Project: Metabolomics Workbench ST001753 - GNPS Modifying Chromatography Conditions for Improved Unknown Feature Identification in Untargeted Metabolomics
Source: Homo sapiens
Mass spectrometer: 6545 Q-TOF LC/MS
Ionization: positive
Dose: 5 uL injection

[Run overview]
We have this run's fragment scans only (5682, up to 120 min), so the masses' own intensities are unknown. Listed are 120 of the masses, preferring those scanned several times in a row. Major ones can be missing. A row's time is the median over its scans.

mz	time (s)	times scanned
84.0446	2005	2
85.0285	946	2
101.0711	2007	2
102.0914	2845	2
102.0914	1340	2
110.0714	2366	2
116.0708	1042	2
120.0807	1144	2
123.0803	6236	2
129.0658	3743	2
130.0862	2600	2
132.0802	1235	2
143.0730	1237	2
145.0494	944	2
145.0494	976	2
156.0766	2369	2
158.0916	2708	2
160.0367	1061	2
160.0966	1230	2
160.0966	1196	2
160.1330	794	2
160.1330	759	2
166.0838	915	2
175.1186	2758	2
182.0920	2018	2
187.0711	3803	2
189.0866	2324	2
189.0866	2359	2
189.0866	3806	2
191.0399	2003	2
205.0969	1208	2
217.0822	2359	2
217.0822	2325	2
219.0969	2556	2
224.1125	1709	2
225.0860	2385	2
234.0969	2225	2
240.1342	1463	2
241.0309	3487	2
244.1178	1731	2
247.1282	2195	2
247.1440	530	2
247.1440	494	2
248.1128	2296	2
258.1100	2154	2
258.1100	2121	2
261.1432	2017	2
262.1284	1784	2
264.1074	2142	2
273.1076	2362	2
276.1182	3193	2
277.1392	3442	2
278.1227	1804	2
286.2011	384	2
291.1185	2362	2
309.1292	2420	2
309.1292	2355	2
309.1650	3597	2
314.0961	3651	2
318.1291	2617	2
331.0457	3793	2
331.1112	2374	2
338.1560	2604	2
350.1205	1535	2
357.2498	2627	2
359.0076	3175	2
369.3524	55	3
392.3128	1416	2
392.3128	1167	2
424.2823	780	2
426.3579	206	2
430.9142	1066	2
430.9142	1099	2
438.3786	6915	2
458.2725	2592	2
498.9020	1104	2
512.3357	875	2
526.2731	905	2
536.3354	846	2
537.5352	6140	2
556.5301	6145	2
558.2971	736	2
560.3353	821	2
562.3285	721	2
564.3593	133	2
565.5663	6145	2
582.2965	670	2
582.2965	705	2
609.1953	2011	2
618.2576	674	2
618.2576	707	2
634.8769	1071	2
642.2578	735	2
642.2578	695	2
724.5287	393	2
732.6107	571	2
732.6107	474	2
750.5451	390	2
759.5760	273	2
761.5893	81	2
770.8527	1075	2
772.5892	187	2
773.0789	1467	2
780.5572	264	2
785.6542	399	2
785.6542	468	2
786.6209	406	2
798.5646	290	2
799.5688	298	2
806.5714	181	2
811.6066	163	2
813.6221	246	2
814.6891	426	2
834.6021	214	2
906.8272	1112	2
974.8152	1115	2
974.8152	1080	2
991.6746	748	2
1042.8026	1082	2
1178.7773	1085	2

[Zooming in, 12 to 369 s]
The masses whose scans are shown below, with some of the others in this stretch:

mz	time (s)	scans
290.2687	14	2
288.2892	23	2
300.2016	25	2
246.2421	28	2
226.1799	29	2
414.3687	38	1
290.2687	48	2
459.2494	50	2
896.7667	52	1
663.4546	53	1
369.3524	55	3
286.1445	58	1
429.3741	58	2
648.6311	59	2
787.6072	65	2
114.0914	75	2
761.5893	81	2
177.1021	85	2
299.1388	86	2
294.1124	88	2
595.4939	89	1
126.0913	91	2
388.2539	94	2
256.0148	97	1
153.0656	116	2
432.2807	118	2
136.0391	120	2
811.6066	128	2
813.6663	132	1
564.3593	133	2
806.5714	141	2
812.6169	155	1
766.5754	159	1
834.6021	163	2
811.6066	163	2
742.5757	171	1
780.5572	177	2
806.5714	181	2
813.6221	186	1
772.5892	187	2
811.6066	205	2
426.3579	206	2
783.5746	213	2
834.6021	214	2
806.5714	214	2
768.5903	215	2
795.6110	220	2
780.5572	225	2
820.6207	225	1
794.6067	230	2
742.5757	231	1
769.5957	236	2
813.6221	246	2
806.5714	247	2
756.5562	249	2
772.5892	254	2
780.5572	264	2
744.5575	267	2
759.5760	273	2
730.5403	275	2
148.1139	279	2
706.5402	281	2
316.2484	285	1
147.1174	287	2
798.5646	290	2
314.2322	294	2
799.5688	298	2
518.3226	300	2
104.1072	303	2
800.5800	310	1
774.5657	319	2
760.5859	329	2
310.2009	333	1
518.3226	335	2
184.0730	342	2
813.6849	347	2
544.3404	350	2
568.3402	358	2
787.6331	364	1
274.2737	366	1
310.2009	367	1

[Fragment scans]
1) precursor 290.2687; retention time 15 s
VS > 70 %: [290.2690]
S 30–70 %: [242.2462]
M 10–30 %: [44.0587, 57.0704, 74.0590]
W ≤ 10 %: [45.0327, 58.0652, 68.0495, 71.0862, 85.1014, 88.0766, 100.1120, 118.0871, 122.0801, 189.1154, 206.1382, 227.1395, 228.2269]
Tentative composition C16H36NO3+.
Annotated peaks: m/z 45.0327 C2H5O+; m/z 57.0704 C4H9+; m/z 58.0652 C3H8N+; m/z 68.0495 C4H6N+; m/z 71.0862 C5H11+; m/z 74.0590 C3H8NO+; m/z 85.1014 C6H13+; m/z 88.0766 C4H10NO+; m/z 100.1120 C6H14N+; m/z 118.0871 C5H12NO2+; m/z 122.0801 C4H12NO3+; m/z 242.2462 C15H32NO+ (CH4O2 lost); m/z 290.2690 precursor

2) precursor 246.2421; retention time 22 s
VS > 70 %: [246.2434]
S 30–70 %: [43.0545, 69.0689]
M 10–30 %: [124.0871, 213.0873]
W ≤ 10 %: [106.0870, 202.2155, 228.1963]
C14H32NO2+; most likely C14H31NO2 as [M+H]+. No structure assigned. This scan alone may not settle the call.
Structure candidates for C14H28O2 [M+NH4]+, most likely first: 0.15 Myristic acid, CCCCCCCCCCCCCC(=O)O; 0.85 not listed
Annotated peaks: m/z 43.0545 C3H7+; m/z 69.0689 C5H9+; m/z 106.0870 C4H12NO2+; m/z 202.2155 C12H28NO+ (C2H4O lost); m/z 246.2434 precursor

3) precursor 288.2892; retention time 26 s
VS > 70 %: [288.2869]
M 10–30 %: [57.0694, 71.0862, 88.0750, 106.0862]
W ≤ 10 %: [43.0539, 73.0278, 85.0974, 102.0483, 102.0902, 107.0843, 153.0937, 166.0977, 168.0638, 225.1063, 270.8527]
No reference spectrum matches. Ranked ion formulas (unconfirmed): C17H38NO2+, score 0.63. Assuming C17H38NO2+: fragment formulas: 107.0843 C8H11+, 106.0862 C4H12NO2+, 102.0902 C5H12NO+, 88.0750 C4H10NO+, 73.0278 C3H5O2+, 71.0862 C5H11+, 57.0694 C4H9+, 43.0539 C3H7+.

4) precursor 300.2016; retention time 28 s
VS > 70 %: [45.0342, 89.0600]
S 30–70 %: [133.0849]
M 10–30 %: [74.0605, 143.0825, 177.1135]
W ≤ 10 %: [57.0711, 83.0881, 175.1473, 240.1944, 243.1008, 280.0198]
Likely Hexaethylene glycol, OCCOCCOCCOCCOCCOCCO (C12H26O7, [M+NH4]+).
Structure candidates for C12H26O7 [M+NH4]+, most likely first: 0.89 Hexaethylene glycol, OCCOCCOCCOCCOCCOCCO; 0.11 not listed
Annotated peaks: m/z 45.0342 C2H5O+; m/z 89.0600 C4H9O2+ (piece *CCOCCO); m/z 133.0849 C6H13O3+ (piece *CCOCCOCCO)

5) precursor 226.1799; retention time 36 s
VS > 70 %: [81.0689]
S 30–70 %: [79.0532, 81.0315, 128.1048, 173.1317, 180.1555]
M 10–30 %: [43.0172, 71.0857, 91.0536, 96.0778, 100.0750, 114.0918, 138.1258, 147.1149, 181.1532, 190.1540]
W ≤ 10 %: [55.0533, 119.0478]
Tentative composition C13H24NO2+.
Structure candidates for C13H23NO2 [M+H]+, most likely first: 0.08 2-methyl-hexa-2,4-dienoic acid (2'S,3'S)-isoleucinol amide, CC=CC=C(C)C(=O)NC(CO)C(C)CC; 0.03 Dichotomocej A, CC=CC=C(C)C(=O)NC(CO)CC(C)C; 0.89 not listed
Annotated peaks: m/z 43.0172 C2H3O+; m/z 55.0533 C4H7+; m/z 71.0857 C5H11+; m/z 79.0532 C6H7+; m/z 81.0689 C6H9+; m/z 91.0536 C7H7+; m/z 100.0750 C5H10NO+; m/z 114.0918 C6H12NO+; m/z 173.1317 C13H17+ (2 H2O + NH3 lost)

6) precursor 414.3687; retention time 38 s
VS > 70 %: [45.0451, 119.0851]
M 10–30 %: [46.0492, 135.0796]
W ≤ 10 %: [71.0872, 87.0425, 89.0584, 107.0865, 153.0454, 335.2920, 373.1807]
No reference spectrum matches. Ranked ion formulas (unconfirmed): C23H48N3O3+, score 0.56. If right, neutral C23H47N3O3, [M+H]+. Assuming C23H48N3O3+: assigned ions: 135.0796 C9H11O+, 119.0851 C9H11+, 107.0865 C8H11+.

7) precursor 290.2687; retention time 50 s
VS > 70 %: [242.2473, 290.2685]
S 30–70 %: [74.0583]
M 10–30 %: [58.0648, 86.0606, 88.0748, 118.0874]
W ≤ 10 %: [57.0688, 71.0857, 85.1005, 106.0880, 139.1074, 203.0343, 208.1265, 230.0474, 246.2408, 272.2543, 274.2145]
[M+H]+ of C16H35NO3; a weak lead is N,N-bis(2-hydroxyethyl)dodecan-1-amine oxide, CCCCCCCCCCCC[N+]([O-])(CCO)CCO or something close to it. Likely class: Organonitrogen compounds.
Annotated peaks: m/z 57.0688 C4H9+; m/z 58.0648 C3H8N+; m/z 71.0857 C5H11+; m/z 85.1005 C6H13+; m/z 86.0606 C4H8NO+; m/z 88.0748 C4H10NO+; m/z 242.2473 C15H32NO+ (CH4O2 lost); m/z 246.2408 C14H32NO2+ (C2H4O lost); m/z 290.2685 precursor

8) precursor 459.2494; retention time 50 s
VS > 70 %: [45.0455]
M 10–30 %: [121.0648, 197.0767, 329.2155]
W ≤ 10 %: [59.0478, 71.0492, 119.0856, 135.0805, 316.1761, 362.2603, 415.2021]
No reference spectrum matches. Ranked ion formulas (unconfirmed): C25H35N2O6+, score 0.41. Small ions: 119.0856 C9H11+.

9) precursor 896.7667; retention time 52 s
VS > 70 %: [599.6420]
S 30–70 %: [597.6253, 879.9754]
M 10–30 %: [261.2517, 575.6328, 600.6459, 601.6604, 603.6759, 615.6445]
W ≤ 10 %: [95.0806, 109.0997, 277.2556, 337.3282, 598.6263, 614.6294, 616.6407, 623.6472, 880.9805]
The ion is C57H102NO6+. This scan alone may not settle the call.

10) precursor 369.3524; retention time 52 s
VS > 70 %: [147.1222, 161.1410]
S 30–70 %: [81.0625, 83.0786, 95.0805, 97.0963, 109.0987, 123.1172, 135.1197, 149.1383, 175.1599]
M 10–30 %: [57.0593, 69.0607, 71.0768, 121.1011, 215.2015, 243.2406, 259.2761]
Tentative composition C27H45+. This scan alone may not settle the call. Some main peaks are unassigned, so the spectrum may be mixed.

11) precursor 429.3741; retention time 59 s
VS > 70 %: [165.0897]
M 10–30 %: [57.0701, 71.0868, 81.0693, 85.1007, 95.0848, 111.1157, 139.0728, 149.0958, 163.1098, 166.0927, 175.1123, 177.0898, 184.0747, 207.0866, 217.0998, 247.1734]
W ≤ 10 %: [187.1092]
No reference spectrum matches. Ranked ion formulas (unconfirmed): C29H49O2+, score 0.67. Assuming C29H49O2+: fragment formulas: 177.0898 C11H13O2+, 175.1123 C12H15O+, 165.0897 C10H13O2+, 149.0958 C10H13O+, 111.1157 C8H15+, 95.0848 C7H11+, 85.1007 C6H13+, 81.0693 C6H9+, 57.0701 C4H9+.

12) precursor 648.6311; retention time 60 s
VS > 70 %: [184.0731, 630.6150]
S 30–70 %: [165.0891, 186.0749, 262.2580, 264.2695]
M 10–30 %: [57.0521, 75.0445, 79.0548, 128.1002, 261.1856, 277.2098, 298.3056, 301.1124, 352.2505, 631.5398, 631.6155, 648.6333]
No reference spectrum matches. Formula: undetermined. Small ions: 79.0548 C6H7+, 75.0445 C3H7O2+.

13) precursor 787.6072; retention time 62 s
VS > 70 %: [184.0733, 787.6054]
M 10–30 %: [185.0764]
Tentative composition C44H85NO8P+. What was isolated is the M+1 isotope of that ion.

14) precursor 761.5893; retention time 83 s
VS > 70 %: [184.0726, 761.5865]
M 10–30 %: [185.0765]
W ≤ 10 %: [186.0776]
Probably PC 34:1, C42H82NO8P, as [M+H]+. What was isolated is the M+1 isotope of that ion.

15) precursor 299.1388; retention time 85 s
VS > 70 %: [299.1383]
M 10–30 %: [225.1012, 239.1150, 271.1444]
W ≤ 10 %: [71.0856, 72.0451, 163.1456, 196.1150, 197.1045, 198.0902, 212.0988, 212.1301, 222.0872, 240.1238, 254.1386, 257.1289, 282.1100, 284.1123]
C17H19N2O3+; most likely C17H18N2O3 as [M+H]+. No structure assigned.
Annotated peaks: m/z 71.0856 C5H11+; m/z 72.0451 C3H6NO+; m/z 197.1045 C10H15NO3+•; m/z 198.0902 C13H12NO+; m/z 212.1301 C14H16N2+•; m/z 225.1012 C14H13N2O+ (C3H6O2 lost); m/z 240.1238 C15H16N2O+•; m/z 257.1289 C15H17N2O2+ (C2H2O lost); m/z 271.1444 C16H19N2O2+ (CO lost); m/z 299.1383 precursor

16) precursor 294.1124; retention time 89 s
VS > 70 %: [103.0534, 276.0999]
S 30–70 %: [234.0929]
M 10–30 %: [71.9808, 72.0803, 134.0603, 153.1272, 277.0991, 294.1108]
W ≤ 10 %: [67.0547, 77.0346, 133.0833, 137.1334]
Likely oxaprozin, O=C(O)CCc1nc(-c2ccccc2)c(-c2ccccc2)o1 (C18H15NO3, [M+H]+). Likely class: Azoles.
Structure candidates for C18H15NO3 [M+H]+, most likely first: 0.74 oxaprozin, O=C(O)CCc1nc(-c2ccccc2)c(-c2ccccc2)o1; 0.26 not listed
Annotated peaks: m/z 67.0547 C5H7+; m/z 103.0534 C8H7+; m/z 134.0603 C8H8NO+; m/z 276.0999 C18H14NO2+ (H2O lost); m/z 294.1108 precursor

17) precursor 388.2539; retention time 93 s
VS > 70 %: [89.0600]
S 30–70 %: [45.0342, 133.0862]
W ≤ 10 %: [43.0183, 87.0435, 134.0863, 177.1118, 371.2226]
Likely Octaethylene glycol, OCCOCCOCCOCCOCCOCCOCCOCCO (C16H34O9, [M+NH4]+). Likely class: Organooxygen compounds.
Structure candidates for C16H34O9 [M+NH4]+, most likely first: 0.86 Octaethylene glycol, OCCOCCOCCOCCOCCOCCOCCOCCO; 0.14 not listed
Annotated peaks: m/z 43.0183 C2H3O+; m/z 45.0342 C2H5O+; m/z 87.0435 C4H7O2+; m/z 89.0600 C4H9O2+ (piece *CCOCCO); m/z 133.0862 C6H13O3+ (piece *CCOCCOCCO); m/z 177.1118 C8H17O4+ (piece *CCOCCOCCOCCO)

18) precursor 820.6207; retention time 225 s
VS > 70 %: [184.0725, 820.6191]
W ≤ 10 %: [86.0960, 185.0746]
C48H87NO7P+; most likely C48H86NO7P as [M+H]+. No structure assigned. Likely class: Glycerophospholipids.
Annotated peaks: m/z 184.0725 C5H15NO4P+; m/z 820.6191 precursor

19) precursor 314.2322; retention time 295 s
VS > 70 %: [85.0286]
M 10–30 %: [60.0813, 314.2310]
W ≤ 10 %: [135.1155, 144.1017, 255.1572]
The ion is C17H32NO4+. Likely class: Fatty Acyls.
Annotated peaks: m/z 60.0813 C3H10N+; m/z 85.0286 C4H5O2+; m/z 144.1017 C7H14NO2+; m/z 255.1572 C14H23O4+ (C3H9N lost); m/z 314.2310 precursor

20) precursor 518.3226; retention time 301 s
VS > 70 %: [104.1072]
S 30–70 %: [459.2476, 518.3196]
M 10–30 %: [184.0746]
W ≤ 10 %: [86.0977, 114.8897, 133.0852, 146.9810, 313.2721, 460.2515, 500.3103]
Lipid LPC 16:0 (C24H50NO7P, [M+Na]+), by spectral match. Branching and the place of the chain on the backbone are not determined. Belongs to lysophosphatidylcholine.
Annotated peaks: m/z 104.1072 C5H14NO+; m/z 146.9810 C2H5NaO4P+; m/z 313.2721 C19H37O3+; m/z 459.2476 C21H41NaO7P+ (C3H9N lost); m/z 518.3196 precursor

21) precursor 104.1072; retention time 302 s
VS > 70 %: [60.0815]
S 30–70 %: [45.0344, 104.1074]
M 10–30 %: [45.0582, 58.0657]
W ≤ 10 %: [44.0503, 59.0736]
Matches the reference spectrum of Choline. Formula C5H14NO, ion [M]+, structure C[N+](C)(C)CCO. A positional isomer or stereoisomer could give the same spectrum. Compound class: Organic nitrogen compounds > Organonitrogen compounds.
Annotated peaks: m/z 44.0503 C2H6N+ (C3H8O lost); m/z 45.0344 C2H5O+ (C3H9N lost); m/z 58.0657 C3H8N+ dimethyliminium; m/z 60.0815 C3H10N+ protonated trimethylamine; m/z 104.1074 precursor

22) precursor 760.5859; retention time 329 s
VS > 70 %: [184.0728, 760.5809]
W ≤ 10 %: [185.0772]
Lipid: PC 34:1 (C42H82NO8P, [M+H]+).
Annotated peaks: m/z 184.0728 C5H15NO4P+; m/z 760.5809 precursor

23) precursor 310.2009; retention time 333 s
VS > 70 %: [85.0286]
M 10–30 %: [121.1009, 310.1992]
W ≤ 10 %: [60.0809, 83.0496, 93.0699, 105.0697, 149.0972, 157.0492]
Fragments are those of a acylcarnitine. Mass fits CAR 10:3, C17H27NO4, as [M+H]+.
Annotated peaks: m/z 60.0809 C3H10N+; m/z 85.0286 C4H5O2+; m/z 93.0699 C7H9+; m/z 105.0697 C8H9+; m/z 121.1009 C9H13+; m/z 310.1992 precursor

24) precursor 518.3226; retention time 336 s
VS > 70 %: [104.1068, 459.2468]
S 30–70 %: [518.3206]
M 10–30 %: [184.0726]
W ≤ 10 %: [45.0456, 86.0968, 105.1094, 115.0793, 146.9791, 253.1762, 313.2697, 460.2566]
Lipid LPC 16:0 (C24H50NO7P, [M+Na]+), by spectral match. Class: lysophosphatidylcholine.
Annotated peaks: m/z 86.0968 C5H12N+; m/z 104.1068 C5H14NO+; m/z 459.2468 C21H41NaO7P+ (C3H9N lost); m/z 518.3206 precursor

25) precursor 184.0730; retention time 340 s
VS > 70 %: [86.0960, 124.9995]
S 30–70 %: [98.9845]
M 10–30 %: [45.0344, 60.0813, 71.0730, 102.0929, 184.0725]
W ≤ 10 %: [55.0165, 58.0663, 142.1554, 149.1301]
The ion is C5H15NO4P+. May be an in-source fragment.
Annotated peaks: m/z 45.0344 C2H5O+; m/z 60.0813 C3H10N+; m/z 86.0960 C5H12N+ (H3PO4 lost); m/z 98.9845 H4O4P+ (C5H11N lost); m/z 124.9995 C2H6O4P+ (C3H9N lost); m/z 184.0725 precursor

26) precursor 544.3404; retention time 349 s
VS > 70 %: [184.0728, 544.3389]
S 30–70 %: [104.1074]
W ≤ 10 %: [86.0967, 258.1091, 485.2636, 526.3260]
The ion is C26H52NNaO7P+. Likely class: Glycerophospholipids. Another ion of the same compound would help confirm this.
Annotated peaks: m/z 86.0967 C5H12N+; m/z 104.1074 C5H14NO+; m/z 526.3260 C26H50NNaO6P+ (H2O lost); m/z 544.3389 precursor

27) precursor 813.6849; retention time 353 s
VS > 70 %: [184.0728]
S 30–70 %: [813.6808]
SM 42:2;O2, C47H93N2O6P, [M+H]+; sphingomyelin by its class-specific fragments.
Annotated peaks: m/z 184.0728 C5H15NO4P+; m/z 813.6808 precursor

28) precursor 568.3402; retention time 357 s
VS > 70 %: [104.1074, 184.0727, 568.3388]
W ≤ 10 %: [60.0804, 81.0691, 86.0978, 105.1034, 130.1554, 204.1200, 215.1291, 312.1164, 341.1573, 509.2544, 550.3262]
Level 3: LPC 22:6 | C30H50NO7P | [M+H]+.
Annotated peaks: m/z 81.0691 C6H9+; m/z 104.1074 C5H14NO+; m/z 184.0727 C5H15NO4P+; m/z 550.3262 C30H49NO6P+ (H2O lost); m/z 568.3388 precursor

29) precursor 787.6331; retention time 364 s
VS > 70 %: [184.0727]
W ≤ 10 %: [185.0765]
Tentative composition C44H88N2O7P+.
Annotated peaks: m/z 184.0727 C5H15NO4P+

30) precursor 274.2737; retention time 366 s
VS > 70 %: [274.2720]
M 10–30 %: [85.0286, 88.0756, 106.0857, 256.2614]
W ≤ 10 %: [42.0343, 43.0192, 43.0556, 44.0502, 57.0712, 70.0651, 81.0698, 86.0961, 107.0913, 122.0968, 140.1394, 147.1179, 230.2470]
The ion is C16H36NO2+.
Annotated peaks: m/z 81.0698 C6H9+; m/z 230.2470 C14H32NO+ (C2H4O lost); m/z 256.2614 C16H34NO+ (H2O lost); m/z 274.2720 precursor

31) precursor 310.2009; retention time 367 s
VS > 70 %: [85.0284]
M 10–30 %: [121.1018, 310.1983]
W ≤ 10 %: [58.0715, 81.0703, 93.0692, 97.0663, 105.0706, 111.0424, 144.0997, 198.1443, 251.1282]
The ion is C17H28NO4+. Likely class: Fatty Acyls.
Annotated peaks: m/z 81.0703 C6H9+; m/z 85.0284 C4H5O2+; m/z 93.0692 C7H9+; m/z 105.0706 C8H9+; m/z 121.1018 C9H13+; m/z 251.1282 C14H19O4+ (C3H9N lost); m/z 310.1983 precursor

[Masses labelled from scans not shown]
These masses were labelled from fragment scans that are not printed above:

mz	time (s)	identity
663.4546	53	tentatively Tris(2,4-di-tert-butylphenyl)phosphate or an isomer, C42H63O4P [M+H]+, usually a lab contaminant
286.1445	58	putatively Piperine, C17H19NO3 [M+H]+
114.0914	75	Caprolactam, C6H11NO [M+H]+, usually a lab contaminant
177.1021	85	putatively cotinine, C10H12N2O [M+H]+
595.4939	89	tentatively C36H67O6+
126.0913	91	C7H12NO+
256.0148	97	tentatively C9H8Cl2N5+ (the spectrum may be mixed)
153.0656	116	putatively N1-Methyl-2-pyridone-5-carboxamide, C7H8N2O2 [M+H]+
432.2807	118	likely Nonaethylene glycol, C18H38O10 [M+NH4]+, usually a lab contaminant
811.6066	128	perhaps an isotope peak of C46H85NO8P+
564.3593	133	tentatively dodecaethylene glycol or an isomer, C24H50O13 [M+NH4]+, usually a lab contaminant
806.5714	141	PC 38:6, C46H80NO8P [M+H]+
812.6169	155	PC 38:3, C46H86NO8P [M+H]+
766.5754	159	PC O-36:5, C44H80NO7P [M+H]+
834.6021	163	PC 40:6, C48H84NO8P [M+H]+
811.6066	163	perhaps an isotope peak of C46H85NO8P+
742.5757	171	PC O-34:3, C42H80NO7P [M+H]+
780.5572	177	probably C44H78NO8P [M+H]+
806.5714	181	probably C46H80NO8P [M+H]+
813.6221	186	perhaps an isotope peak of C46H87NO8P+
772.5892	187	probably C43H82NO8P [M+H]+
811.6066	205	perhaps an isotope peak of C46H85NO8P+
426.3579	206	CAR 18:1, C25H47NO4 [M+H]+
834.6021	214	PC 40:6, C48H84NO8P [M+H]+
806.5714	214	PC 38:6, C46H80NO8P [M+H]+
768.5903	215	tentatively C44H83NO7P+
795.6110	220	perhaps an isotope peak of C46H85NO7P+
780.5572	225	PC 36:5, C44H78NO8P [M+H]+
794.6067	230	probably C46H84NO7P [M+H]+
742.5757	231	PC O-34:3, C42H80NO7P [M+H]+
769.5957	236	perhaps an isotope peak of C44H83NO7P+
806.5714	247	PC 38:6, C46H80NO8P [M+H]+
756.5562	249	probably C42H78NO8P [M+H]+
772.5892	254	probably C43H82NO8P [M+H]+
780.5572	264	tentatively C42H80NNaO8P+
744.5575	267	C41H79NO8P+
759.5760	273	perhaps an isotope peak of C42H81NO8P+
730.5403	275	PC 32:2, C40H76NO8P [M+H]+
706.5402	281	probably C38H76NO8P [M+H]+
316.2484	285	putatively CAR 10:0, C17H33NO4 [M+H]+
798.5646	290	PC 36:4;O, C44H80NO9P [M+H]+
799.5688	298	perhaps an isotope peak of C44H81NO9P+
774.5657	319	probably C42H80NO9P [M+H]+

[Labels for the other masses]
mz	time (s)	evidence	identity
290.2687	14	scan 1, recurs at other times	tentatively C16H36NO3+ (perhaps background, or a peak's tail)
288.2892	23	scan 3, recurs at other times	unassigned (perhaps background, or a peak's tail)
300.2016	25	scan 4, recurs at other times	likely Hexaethylene glycol, C12H26O7 [M+NH4]+, usually a lab contaminant (perhaps background, or a peak's tail)
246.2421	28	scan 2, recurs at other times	probably C14H31NO2 [M+H]+ (perhaps background, or a peak's tail)
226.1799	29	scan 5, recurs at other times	tentatively C13H24NO2+ (perhaps background, or a peak's tail)
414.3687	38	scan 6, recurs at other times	unassigned (perhaps background, or a peak's tail)
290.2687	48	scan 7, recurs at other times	tentatively N,N-bis(2-hydroxyethyl)dodecan-1-amine oxide or an isomer, C16H35NO3 [M+H]+, usually a lab contaminant (perhaps background, or a peak's tail)
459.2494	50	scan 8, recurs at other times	unassigned (perhaps background, or a peak's tail)
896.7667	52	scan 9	probably C57H102NO6+
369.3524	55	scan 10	tentatively C27H45+ (the spectrum may be mixed)
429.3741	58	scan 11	unassigned
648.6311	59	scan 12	unassigned
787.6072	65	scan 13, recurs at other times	perhaps an isotope peak of C44H85NO8P+ (perhaps background, or a peak's tail)
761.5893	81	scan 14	perhaps an isotope peak of C42H83NO8P+
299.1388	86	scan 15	probably C17H18N2O3 [M+H]+
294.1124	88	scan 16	likely oxaprozin, C18H15NO3 [M+H]+
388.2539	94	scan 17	likely Octaethylene glycol, C16H34O9 [M+NH4]+, usually a lab contaminant
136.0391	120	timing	probably [M+H-NH3]+ of the molecule that gives 153.0656 (putatively N1-Methyl-2-pyridone-5-carboxamide)
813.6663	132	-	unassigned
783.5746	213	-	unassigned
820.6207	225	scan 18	probably C48H86NO7P [M+H]+
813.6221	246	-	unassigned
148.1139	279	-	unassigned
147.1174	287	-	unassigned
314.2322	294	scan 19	C17H32NO4+
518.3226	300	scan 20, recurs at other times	putatively LPC 16:0, C24H50NO7P [M+Na]+ (perhaps background, or a peak's tail)
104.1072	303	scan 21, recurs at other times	putatively Choline, C5H14NO [M]+ (perhaps background, or a peak's tail)
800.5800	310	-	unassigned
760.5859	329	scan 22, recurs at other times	PC 34:1, C42H82NO8P [M+H]+ (perhaps background, or a peak's tail)
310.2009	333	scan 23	CAR 10:3, C17H27NO4 [M+H]+
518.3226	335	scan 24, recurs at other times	putatively LPC 16:0, C24H50NO7P [M+Na]+ (perhaps background, or a peak's tail)
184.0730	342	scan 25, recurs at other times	C5H15NO4P+ (perhaps background, or a peak's tail)
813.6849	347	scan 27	SM 42:2;O2, C47H93N2O6P [M+H]+
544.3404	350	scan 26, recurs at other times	probably C26H52NNaO7P+ (perhaps background, or a peak's tail)
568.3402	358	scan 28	LPC 22:6, C30H50NO7P [M+H]+
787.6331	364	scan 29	tentatively C44H88N2O7P+
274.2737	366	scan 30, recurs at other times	C16H36NO2+ (perhaps background, or a peak's tail)
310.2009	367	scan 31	C17H28NO4+

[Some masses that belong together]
- At 116 s, 2 masses probably come from one molecule, putatively N1-Methyl-2-pyridone-5-carboxamide (C7H8N2O2): 153.0656 [M+H]+ and 136.0391 [M+H-NH3]+.